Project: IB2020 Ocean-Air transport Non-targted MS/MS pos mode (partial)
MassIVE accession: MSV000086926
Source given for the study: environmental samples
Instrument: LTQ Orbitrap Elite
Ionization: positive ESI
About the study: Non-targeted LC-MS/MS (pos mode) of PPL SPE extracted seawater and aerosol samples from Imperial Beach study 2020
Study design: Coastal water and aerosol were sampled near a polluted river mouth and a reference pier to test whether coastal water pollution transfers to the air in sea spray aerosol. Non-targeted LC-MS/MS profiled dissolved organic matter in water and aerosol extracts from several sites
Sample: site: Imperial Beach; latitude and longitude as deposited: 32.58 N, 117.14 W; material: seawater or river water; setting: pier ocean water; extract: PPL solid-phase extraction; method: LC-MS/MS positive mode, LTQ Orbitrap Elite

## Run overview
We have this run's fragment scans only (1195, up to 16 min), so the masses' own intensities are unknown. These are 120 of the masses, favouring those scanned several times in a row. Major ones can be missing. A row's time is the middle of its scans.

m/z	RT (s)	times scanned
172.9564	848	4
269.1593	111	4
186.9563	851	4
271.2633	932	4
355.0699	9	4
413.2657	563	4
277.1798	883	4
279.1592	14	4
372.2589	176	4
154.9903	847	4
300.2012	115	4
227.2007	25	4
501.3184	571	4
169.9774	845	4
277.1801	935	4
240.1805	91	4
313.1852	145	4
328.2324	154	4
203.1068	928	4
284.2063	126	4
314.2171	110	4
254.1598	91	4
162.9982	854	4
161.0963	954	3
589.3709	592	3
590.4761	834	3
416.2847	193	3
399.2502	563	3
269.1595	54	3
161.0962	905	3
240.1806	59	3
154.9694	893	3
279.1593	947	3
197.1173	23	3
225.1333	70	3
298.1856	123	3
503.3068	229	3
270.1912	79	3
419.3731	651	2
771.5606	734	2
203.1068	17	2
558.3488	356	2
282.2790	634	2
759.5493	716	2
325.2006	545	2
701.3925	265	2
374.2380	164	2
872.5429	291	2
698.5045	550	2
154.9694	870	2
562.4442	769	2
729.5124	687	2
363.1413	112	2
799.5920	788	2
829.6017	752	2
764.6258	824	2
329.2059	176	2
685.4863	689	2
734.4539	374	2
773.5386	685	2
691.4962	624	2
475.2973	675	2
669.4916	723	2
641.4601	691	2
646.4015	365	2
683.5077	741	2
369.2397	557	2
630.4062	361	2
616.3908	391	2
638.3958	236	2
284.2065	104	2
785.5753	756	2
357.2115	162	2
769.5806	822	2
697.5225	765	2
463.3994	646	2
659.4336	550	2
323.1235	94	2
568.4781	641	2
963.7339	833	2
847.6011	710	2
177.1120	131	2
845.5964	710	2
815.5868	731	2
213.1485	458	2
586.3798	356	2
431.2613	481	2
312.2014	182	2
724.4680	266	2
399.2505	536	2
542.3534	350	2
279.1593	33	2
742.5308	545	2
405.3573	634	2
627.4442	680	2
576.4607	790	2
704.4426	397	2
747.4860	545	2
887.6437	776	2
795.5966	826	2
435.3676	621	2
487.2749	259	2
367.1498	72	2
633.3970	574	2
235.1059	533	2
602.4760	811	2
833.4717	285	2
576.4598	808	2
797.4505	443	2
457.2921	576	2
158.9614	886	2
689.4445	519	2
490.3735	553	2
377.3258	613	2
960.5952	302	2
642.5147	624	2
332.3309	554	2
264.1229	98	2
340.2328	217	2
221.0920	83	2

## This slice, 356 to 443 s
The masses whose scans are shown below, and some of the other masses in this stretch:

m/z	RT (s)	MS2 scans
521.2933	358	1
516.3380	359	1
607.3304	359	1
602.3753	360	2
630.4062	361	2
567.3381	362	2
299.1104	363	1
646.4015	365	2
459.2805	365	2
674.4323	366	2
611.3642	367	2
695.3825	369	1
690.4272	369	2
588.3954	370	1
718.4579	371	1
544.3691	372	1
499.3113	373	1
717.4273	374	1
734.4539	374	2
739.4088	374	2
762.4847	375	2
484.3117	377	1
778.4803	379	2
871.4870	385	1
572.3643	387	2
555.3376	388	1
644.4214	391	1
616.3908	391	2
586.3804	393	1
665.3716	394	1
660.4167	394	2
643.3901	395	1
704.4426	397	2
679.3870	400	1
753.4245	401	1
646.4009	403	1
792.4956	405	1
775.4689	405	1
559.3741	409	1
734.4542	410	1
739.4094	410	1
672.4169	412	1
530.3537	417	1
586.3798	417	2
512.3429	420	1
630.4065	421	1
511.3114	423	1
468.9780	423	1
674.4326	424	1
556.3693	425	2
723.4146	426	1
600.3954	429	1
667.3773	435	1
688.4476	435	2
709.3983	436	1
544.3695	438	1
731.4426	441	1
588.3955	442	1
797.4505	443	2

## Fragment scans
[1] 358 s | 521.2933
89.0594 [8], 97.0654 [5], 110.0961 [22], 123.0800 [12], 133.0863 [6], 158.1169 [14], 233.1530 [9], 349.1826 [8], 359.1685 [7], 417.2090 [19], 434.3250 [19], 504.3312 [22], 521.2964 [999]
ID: Low-mass fragments fit 158.1169 C8H16NO2+, 123.0800 C8H11O+, 110.0961 C7H12N+, 89.0594 C4H9O2+. Commonly read as 89.0594 (polyethylene glycol unit), though other structures fit.

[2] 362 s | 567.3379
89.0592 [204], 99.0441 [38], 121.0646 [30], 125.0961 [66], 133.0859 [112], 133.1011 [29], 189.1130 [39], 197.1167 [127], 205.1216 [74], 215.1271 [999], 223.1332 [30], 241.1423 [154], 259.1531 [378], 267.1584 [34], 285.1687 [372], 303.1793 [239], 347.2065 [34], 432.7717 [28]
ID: C27H51O12+; most likely C27H50O12 as [M+H]+. No structure assigned.
Assigned peaks: 303.1793 = C15H27O6+; 285.1687 = C15H25O5+; 259.1531 = C13H23O5+; 241.1423 = C13H21O4+; 215.1271 = C11H19O4+; 205.1216 = C13H17O2+; 197.1167 = C11H17O3+; 125.0961 = C8H13O+; 89.0592 = C4H9O2+

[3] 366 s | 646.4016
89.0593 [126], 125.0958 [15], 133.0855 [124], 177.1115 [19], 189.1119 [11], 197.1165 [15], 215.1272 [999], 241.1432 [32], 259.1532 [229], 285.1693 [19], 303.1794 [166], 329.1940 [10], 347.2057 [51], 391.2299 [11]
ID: C29H60NO14+; most likely C29H56O14 as [M+NH4]+. No structure assigned.
Assigned peaks: 347.2057 = C17H31O7+; 303.1794 = C15H27O6+; 259.1532 = C13H23O5+; 215.1272 = C11H19O4+; 89.0593 = C4H9O2+
Candidates for C29H56O14 [M+NH4]+, with the chance of each: O=C(O)CCCCCCCC(=O)OCCOCCOCCOCCOCCOCCOCCOCCOCCOCCO (in silico) (0.16); none of these (0.84)

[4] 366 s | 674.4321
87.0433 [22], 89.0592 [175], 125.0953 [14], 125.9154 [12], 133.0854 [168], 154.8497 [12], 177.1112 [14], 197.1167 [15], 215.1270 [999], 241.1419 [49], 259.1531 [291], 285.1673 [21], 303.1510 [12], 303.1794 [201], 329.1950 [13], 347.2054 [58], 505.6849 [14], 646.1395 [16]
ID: C31H64NO14+; most likely C31H60O14 as [M+NH4]+. No structure assigned.
Assigned peaks: 347.2054 = C17H31O7+; 303.1794 = C15H27O6+; 259.1531 = C13H23O5+; 241.1419 = C13H21O4+; 215.1270 = C11H19O4+; 89.0592 = C4H9O2+

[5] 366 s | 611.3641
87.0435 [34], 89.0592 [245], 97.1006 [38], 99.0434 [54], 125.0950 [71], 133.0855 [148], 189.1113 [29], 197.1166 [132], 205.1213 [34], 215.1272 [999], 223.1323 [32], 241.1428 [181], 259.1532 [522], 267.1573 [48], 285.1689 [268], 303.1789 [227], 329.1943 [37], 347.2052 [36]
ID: Appears at about the same time as scan 3, and together they fit one molecule, C29H56O14, as [M+NH4]+ there and [M+H-H2O]+ here. The ion is then C29H55O13+.
Assigned peaks: 303.1789 = C15H27O6+; 285.1689 = C15H25O5+; 267.1573 = C15H23O4+; 259.1532 = C13H23O5+; 241.1428 = C13H21O4+; 215.1272 = C11H19O4+; 197.1166 = C11H17O3+; 125.0950 = C8H13O+; 99.0434 = C5H7O2+; 89.0592 = C4H9O2+

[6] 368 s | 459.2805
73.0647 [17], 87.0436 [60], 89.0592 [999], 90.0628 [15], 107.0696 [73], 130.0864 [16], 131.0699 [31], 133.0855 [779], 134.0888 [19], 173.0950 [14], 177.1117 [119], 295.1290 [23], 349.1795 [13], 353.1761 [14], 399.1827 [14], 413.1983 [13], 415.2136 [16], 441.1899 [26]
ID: Likely decaethylene glycol, OCCOCCOCCOCCOCCOCCOCCOCCOCCOCCO or a close isomer (C20H42O11, [M+H]+).
Assigned peaks: 177.1117 = C8H17O4+; 107.0696 = C4H11O3+; 89.0592 = C4H9O2+; 87.0436 = C4H7O2+
Candidates for C20H42O11 [M+H]+, with the chance of each: decaethylene glycol, OCCOCCOCCOCCOCCOCCOCCOCCOCCOCCO (0.45); none of these (0.55)

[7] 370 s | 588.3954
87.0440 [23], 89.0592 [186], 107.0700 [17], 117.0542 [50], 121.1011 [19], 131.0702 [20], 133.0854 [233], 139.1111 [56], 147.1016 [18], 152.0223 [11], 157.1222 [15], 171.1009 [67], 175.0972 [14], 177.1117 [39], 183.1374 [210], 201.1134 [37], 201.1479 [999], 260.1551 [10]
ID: C27H58NO12+; most likely C27H54O12 as [M+NH4]+. No structure assigned.
Assigned peaks: 201.1479 = C11H21O3+; 183.1374 = C11H19O2+; 171.1009 = C9H15O3+; 139.1111 = C9H15O+; 117.0542 = C5H9O3+; 89.0592 = C4H9O2+
Candidates for C27H54O12 [M+NH4]+, with the chance of each: O=C(CCCCCCCCO)OCCOCCOCCOCCOCCOCCOCCOCCOCCO (in silico) (0.18); none of these (0.82)

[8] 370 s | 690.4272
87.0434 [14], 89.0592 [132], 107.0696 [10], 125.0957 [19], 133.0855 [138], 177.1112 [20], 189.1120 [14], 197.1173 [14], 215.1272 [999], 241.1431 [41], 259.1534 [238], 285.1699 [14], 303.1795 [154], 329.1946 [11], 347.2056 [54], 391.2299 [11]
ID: C31H64NO15+; most likely C31H60O15 as [M+NH4]+. No structure assigned.
Assigned peaks: 347.2056 = C17H31O7+; 303.1795 = C15H27O6+; 259.1534 = C13H23O5+; 241.1431 = C13H21O4+; 215.1272 = C11H19O4+; 89.0592 = C4H9O2+
Candidates for C31H60O15 [M+NH4]+, with the chance of each: O=C(O)CCCCCCCC(=O)OCCOCCOCCOCCOCCOCCOCCOCCOCCOCCOCCO (in silico) (0.20); none of these (0.80)

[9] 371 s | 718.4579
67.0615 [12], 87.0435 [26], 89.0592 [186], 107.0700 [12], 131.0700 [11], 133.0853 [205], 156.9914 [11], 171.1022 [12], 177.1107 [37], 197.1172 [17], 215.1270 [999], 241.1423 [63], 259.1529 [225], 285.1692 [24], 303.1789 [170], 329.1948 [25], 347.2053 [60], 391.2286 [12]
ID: C33H68NO15+; most likely C33H64O15 as [M+NH4]+. No structure assigned.
Assigned peaks: 347.2053 = C17H31O7+; 303.1789 = C15H27O6+; 259.1529 = C13H23O5+; 241.1423 = C13H21O4+; 215.1270 = C11H19O4+; 89.0592 = C4H9O2+

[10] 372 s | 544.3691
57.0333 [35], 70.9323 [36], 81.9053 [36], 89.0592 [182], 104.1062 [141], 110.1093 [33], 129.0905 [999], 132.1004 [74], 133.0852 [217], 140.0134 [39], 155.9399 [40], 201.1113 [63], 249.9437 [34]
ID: C25H54NO11+; most likely C25H50O11 as [M+NH4]+. No structure assigned.
Assigned peaks: 201.1113 = C10H17O4+; 129.0905 = C7H13O2+; 89.0592 = C4H9O2+

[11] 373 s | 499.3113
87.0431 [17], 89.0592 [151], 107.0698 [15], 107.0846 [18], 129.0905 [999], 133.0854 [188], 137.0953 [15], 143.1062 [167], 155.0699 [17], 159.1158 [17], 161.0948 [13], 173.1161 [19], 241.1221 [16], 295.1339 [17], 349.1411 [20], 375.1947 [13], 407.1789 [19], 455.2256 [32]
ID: C23H47O11+; most likely C23H46O11 as [M+H]+. No structure assigned.
Assigned peaks: 143.1062 = C8H15O2+; 129.0905 = C7H13O2+; 89.0592 = C4H9O2+
Candidates for C23H46O11 [M+H]+, with the chance of each: CCC(C)C(=O)OCCOCCOCCOCCOCCOCCOCCOCCOCCO (0.06); CCCCC(=O)OCCOCCOCCOCCOCCOCCOCCOCCOCCO (in silico) (0.04); none of these (0.90)

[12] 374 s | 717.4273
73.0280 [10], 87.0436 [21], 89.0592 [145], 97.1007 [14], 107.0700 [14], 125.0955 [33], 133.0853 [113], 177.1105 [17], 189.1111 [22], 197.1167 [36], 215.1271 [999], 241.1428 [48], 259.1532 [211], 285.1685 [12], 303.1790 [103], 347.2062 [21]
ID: Ion formula C33H65O16+; adduct and structure open.
Assigned peaks: 303.1790 = C15H27O6+; 259.1532 = C13H23O5+; 241.1428 = C13H21O4+; 215.1271 = C11H19O4+; 89.0592 = C4H9O2+

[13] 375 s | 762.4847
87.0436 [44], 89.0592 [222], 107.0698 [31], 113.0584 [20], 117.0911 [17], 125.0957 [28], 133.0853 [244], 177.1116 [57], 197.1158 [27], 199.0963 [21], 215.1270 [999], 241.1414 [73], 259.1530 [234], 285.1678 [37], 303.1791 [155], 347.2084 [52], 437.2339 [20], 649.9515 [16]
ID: C35H72NO16+; most likely C35H68O16 as [M+NH4]+. No structure assigned.
Assigned peaks: 303.1791 = C15H27O6+; 259.1530 = C13H23O5+; 241.1414 = C13H21O4+; 215.1270 = C11H19O4+; 177.1116 = C8H17O4+; 89.0592 = C4H9O2+; 87.0436 = C4H7O2+

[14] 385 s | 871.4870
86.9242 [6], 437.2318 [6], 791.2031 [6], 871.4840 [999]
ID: Ion formula C39H76NaO19+; adduct and structure open. This ion alone may not settle the call.

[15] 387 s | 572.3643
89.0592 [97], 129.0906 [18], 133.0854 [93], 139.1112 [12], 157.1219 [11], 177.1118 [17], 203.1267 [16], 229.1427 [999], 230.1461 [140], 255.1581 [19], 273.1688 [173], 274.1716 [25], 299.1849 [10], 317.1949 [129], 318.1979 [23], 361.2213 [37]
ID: Tentatively O=C(CCCCCCCCC(=O)OCCOCCOCCOCCO)OCCOCCOCCOCCO (C26H50O12, [M+NH4]+).
Assigned peaks: 273.1688 = C14H25O5+; 229.1427 = C12H21O4+; 89.0592 = C4H9O2+
Candidates for C26H50O12 [M+NH4]+, with the chance of each: O=C(CCCCCCCCC(=O)OCCOCCOCCOCCO)OCCOCCOCCOCCO (0.66); none of these (0.34)

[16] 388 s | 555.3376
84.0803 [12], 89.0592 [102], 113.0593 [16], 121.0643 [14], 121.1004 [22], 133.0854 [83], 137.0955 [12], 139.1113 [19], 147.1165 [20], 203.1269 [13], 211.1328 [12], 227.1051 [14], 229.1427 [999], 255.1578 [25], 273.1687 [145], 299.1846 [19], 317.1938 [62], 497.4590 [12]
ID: Elutes with scan 15, and together they fit one molecule, C26H50O12, as [M+NH4]+ there and [M+H]+ here. [M+H]+ of C26H50O12; a weak lead is O=C(CCCCCCCCC(=O)OCCOCCOCCOCCO)OCCOCCOCCOCCO or something close to it.
Assigned peaks: 317.1938 = C16H29O6+; 273.1687 = C14H25O5+; 229.1427 = C12H21O4+; 89.0592 = C4H9O2+
Candidates for C26H50O12 [M+H]+, with the chance of each: O=C(CCCCCCCCC(=O)OCCOCCOCCOCCO)OCCOCCOCCOCCO (0.41); O=C(O)CCCCCCCCC(=O)OCCOCCOCCOCCOCCOCCOCCOCCO (in silico) (0.08); none of these (0.51)

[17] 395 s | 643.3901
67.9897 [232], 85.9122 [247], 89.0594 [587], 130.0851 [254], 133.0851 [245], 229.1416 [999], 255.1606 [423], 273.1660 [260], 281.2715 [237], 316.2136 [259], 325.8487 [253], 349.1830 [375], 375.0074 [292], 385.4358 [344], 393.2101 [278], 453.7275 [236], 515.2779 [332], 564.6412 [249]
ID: Ion formula probably C30H59O14+.

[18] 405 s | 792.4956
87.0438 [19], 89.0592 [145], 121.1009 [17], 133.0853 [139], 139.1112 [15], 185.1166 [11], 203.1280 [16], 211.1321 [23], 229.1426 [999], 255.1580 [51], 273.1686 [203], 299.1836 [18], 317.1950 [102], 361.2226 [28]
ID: C36H74NO17+; most likely C36H70O17 as [M+NH4]+. No structure assigned.
Assigned peaks: 317.1950 = C16H29O6+; 273.1686 = C14H25O5+; 255.1580 = C14H23O4+; 229.1426 = C12H21O4+; 89.0592 = C4H9O2+

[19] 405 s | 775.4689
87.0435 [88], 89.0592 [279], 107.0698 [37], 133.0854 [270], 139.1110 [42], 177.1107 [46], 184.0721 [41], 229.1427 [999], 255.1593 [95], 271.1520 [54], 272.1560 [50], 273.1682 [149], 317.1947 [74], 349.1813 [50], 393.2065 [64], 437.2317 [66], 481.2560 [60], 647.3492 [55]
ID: Comes out with scan 18, and together they fit one molecule, C36H70O17, as [M+NH4]+ there and [M+H]+ here. The ion is then C36H71O17+.
Assigned peaks: 317.1947 = C16H29O6+; 273.1682 = C14H25O5+; 271.1520 = C14H23O5+; 229.1427 = C12H21O4+; 177.1107 = C8H17O4+; 139.1110 = C9H15O+; 89.0592 = C4H9O2+; 87.0435 = C4H7O2+
Candidates for C36H70O17 [M+H]+, with the chance of each: O=C(O)CCCCCCCCC(=O)OCCOCCOCCOCCOCCOCCOCCOCCOCCOCCOCCOCCOCCO (in silico) (0.11); O=C(CCCCCCCCC(=O)OCCOCCOCCOCCOCCOCCOCCO)OCCOCCOCCOCCOCCOCCO (in silico) (0.03); none of these (0.86)

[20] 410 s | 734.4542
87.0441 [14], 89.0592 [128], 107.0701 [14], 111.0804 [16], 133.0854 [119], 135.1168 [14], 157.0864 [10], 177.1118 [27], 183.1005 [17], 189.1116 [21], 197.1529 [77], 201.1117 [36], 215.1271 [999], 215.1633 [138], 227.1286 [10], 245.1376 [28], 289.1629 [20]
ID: C33H68NO16+; most likely C33H64O16 as [M+NH4]+. No structure assigned.
Assigned peaks: 215.1633 = C12H23O3+; 215.1271 = C11H19O4+; 197.1529 = C12H21O2+; 89.0592 = C4H9O2+

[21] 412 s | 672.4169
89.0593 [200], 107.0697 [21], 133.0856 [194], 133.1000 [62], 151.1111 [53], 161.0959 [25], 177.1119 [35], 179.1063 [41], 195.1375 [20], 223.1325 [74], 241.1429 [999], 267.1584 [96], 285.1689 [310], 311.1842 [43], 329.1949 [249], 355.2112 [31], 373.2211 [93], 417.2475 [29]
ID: Ion formula probably C31H62NO14+.
Assigned peaks: 329.1949 = C17H29O6+; 311.1842 = C17H27O5+; 285.1689 = C15H25O5+; 267.1584 = C15H23O4+; 241.1429 = C13H21O4+; 223.1325 = C13H19O3+; 179.1063 = C11H15O2+; 151.1111 = C10H15O+; 89.0593 = C4H9O2+

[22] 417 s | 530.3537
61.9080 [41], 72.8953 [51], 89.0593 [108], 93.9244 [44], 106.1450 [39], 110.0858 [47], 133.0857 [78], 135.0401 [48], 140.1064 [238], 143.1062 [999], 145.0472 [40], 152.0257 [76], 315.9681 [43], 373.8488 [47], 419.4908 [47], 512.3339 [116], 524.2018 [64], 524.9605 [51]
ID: Low-mass fragments fit 143.1062 C8H15O2+, 140.1064 C8H14NO+, 89.0593 C4H9O2+.

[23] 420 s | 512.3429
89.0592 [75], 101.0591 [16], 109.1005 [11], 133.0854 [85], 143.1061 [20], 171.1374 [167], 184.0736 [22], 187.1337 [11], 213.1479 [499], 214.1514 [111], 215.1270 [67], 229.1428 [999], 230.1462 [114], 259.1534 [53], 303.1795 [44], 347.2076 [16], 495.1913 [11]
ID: Ion formula probably C24H50NO10+.
Assigned peaks: 259.1534 = C13H23O5+; 229.1428 = C12H21O4+; 215.1270 = C11H19O4+; 213.1479 = C12H21O3+; 171.1374 = C10H19O2+; 89.0592 = C4H9O2+

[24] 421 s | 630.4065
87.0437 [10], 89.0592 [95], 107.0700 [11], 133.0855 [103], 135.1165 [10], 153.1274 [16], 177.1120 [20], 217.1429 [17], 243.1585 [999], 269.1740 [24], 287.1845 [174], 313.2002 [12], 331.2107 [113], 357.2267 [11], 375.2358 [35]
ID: C29H60NO13+; most likely C29H56O13 as [M+NH4]+. No structure assigned.
Assigned peaks: 331.2107 = C17H31O6+; 287.1845 = C15H27O5+; 243.1585 = C13H23O4+; 89.0592 = C4H9O2+
Candidates for C29H56O13 [M+NH4]+, with the chance of each: O=C(O)CCCCCCCCCC(=O)OCCOCCOCCOCCOCCOCCOCCOCCOCCO (in silico) (0.09); O=C(CCCCCCCCCC(=O)OCCOCCOCCOCCOCCO)OCCOCCOCCOCCO (in silico) (0.03); none of these (0.88)

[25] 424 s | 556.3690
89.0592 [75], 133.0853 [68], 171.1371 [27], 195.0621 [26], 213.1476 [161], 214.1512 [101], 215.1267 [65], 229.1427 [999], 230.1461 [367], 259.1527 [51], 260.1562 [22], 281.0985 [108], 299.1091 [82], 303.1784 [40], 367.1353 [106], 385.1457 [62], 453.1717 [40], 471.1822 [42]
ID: Ion formula C26H54NO11+; adduct and structure open. A better scan would help confirm this.
Assigned peaks: 259.1527 = C13H23O5+; 229.1427 = C12H21O4+; 215.1267 = C11H19O4+; 213.1476 = C12H21O3+; 89.0592 = C4H9O2+

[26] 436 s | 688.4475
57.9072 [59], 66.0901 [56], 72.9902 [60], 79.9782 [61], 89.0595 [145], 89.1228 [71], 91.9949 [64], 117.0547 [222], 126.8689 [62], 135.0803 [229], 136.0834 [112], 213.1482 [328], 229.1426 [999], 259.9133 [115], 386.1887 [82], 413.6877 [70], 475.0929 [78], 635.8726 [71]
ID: C32H66NO14+; most likely C32H62O14 as [M+NH4]+. No structure assigned. A better scan would help confirm this.
Assigned peaks: 229.1426 = C12H21O4+; 213.1482 = C12H21O3+; 135.0803 = C9H11O+; 117.0547 = C5H9O3+; 89.0595 = C4H9O2+

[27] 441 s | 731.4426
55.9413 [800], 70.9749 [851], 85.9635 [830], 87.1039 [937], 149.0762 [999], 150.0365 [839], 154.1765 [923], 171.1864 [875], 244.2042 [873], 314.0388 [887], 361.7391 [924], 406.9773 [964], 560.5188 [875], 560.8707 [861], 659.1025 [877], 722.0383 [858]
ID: Ion formula probably C34H67O16+. A better scan would help confirm this.

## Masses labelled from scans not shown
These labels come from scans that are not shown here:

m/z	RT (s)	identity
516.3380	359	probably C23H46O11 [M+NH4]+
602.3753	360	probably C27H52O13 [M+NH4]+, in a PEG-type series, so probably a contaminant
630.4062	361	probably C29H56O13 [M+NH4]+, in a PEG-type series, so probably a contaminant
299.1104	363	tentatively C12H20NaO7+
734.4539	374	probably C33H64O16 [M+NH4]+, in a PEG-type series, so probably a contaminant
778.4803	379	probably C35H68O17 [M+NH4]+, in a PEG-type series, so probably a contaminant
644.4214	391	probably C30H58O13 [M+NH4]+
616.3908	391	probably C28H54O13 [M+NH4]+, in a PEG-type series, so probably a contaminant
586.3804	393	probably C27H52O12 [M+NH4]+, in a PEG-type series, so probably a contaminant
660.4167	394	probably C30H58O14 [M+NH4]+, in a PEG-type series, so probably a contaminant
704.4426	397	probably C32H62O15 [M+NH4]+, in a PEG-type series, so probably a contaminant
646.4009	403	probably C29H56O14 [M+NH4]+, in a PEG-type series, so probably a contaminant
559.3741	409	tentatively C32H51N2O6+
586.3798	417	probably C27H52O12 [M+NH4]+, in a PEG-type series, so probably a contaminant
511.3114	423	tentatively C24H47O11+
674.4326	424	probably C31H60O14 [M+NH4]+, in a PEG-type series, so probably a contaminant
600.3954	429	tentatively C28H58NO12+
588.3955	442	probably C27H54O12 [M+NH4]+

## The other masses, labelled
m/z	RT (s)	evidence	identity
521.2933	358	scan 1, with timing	probably [M+Na]+ of the molecule that gives 516.3380 (C23H46O11)
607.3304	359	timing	probably [M+Na]+ of the molecule that gives 602.3753 (C27H52O13), in a PEG-type series, so probably a contaminant
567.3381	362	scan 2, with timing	probably [M+H-H2O]+ of the molecule that gives 602.3753 (C27H52O13), in a PEG-type series, so probably a contaminant
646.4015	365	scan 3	probably C29H56O14 [M+NH4]+, in a PEG-type series, so probably a contaminant
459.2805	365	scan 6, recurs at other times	likely decaethylene glycol or an isomer, C20H42O11 [M+H]+, usually a lab contaminant (perhaps background, or a peak's tail)
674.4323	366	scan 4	probably C31H60O14 [M+NH4]+, in a PEG-type series, so probably a contaminant
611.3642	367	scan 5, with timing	probably [M+H-H2O]+ of the molecule that gives 646.4015 (C29H56O14), in a PEG-type series, so probably a contaminant
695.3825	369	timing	probably [M+Na]+ of the molecule that gives 690.4272 (C31H60O15), in a PEG-type series, so probably a contaminant
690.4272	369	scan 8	probably C31H60O15 [M+NH4]+, in a PEG-type series, so probably a contaminant
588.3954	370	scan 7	probably C27H54O12 [M+NH4]+
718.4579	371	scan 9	probably C33H64O15 [M+NH4]+, in a PEG-type series, so probably a contaminant
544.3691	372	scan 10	probably C25H50O11 [M+NH4]+
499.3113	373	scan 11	probably C23H46O11 [M+H]+
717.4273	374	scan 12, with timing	probably [M+H]+ of the molecule that gives 734.4539 (C33H64O16), in a PEG-type series, so probably a contaminant
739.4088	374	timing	probably [M+Na]+ of the molecule that gives 734.4539 (C33H64O16), in a PEG-type series, so probably a contaminant
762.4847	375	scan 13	probably C35H68O16 [M+NH4]+, in a PEG-type series, so probably a contaminant
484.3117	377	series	probably a PEG-type polymer or detergent, in a series 44.026 Da apart in neutral mass
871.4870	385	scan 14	probably C39H76NaO19+
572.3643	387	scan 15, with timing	probably [M+NH4]+ of the molecule that gives 555.3376 (tentatively O=C(CCCCCCCCC(=O)OCCOCCOCCOCCO)OCCOCCOCCOCCO or an isomer), usually a lab contaminant
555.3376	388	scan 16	tentatively O=C(CCCCCCCCC(=O)OCCOCCOCCOCCO)OCCOCCOCCOCCO or an isomer, C26H50O12 [M+H]+, usually a lab contaminant
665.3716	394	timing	probably [M+Na]+ of the molecule that gives 660.4167 (C30H58O14), in a PEG-type series, so probably a contaminant
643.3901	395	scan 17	tentatively C30H59O14+
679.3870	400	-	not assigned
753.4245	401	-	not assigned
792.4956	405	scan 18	probably C36H70O17 [M+NH4]+, in a PEG-type series, so probably a contaminant
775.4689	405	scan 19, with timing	probably [M+H]+ of the molecule that gives 792.4956 (C36H70O17), in a PEG-type series, so probably a contaminant
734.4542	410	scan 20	probably C33H64O16 [M+NH4]+, in a PEG-type series, so probably a contaminant
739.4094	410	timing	probably [M+Na]+ of the molecule that gives 734.4542 (C33H64O16), in a PEG-type series, so probably a contaminant
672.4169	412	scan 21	tentatively C31H62NO14+
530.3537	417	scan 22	not assigned
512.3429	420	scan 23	tentatively C24H50NO10+
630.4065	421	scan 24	probably C29H56O13 [M+NH4]+, in a PEG-type series, so probably a contaminant
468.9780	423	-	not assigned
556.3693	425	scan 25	probably C26H54NO11+
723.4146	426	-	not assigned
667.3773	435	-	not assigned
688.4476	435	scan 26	probably C32H62O14 [M+NH4]+
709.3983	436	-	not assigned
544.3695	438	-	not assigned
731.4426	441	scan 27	tentatively C34H67O16+
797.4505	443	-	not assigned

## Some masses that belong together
- At 359 s, 2 masses probably come from one molecule, C23H46O11: 516.3380 [M+NH4]+ and 521.2933 [M+Na]+.
- At 360 s, 3 masses probably come from one molecule, C27H52O13, in a PEG-type series, so probably a contaminant: 602.3753 [M+NH4]+, 607.3304 [M+Na]+ and 567.3381 [M+H-H2O]+.
- At 365 s, 2 masses probably come from one molecule, C29H56O14, in a PEG-type series, so probably a contaminant: 646.4015 [M+NH4]+ and 611.3642 [M+H-H2O]+.
- At 369 s, 2 masses probably come from one molecule, C31H60O15, in a PEG-type series, so probably a contaminant: 690.4272 [M+NH4]+ and 695.3825 [M+Na]+.
- At 374 s, 3 masses probably come from one molecule, C33H64O16, in a PEG-type series, so probably a contaminant: 734.4539 [M+NH4]+, 717.4273 [M+H]+ and 739.4088 [M+Na]+.
- At 388 s, 2 masses probably come from one molecule, tentatively O=C(CCCCCCCCC(=O)OCCOCCOCCOCCO)OCCOCCOCCOCCO or an isomer (C26H50O12), usually a lab contaminant: 555.3376 [M+H]+ and 572.3643 [M+NH4]+.
- At 394 s, 2 masses probably come from one molecule, C30H58O14, in a PEG-type series, so probably a contaminant: 660.4167 [M+NH4]+ and 665.3716 [M+Na]+.
- At 405 s, 2 masses probably come from one molecule, C36H70O17, in a PEG-type series, so probably a contaminant: 792.4956 [M+NH4]+ and 775.4689 [M+H]+.
- At 410 s, 2 masses probably come from one molecule, C33H64O16, in a PEG-type series, so probably a contaminant: 734.4542 [M+NH4]+ and 739.4094 [M+Na]+.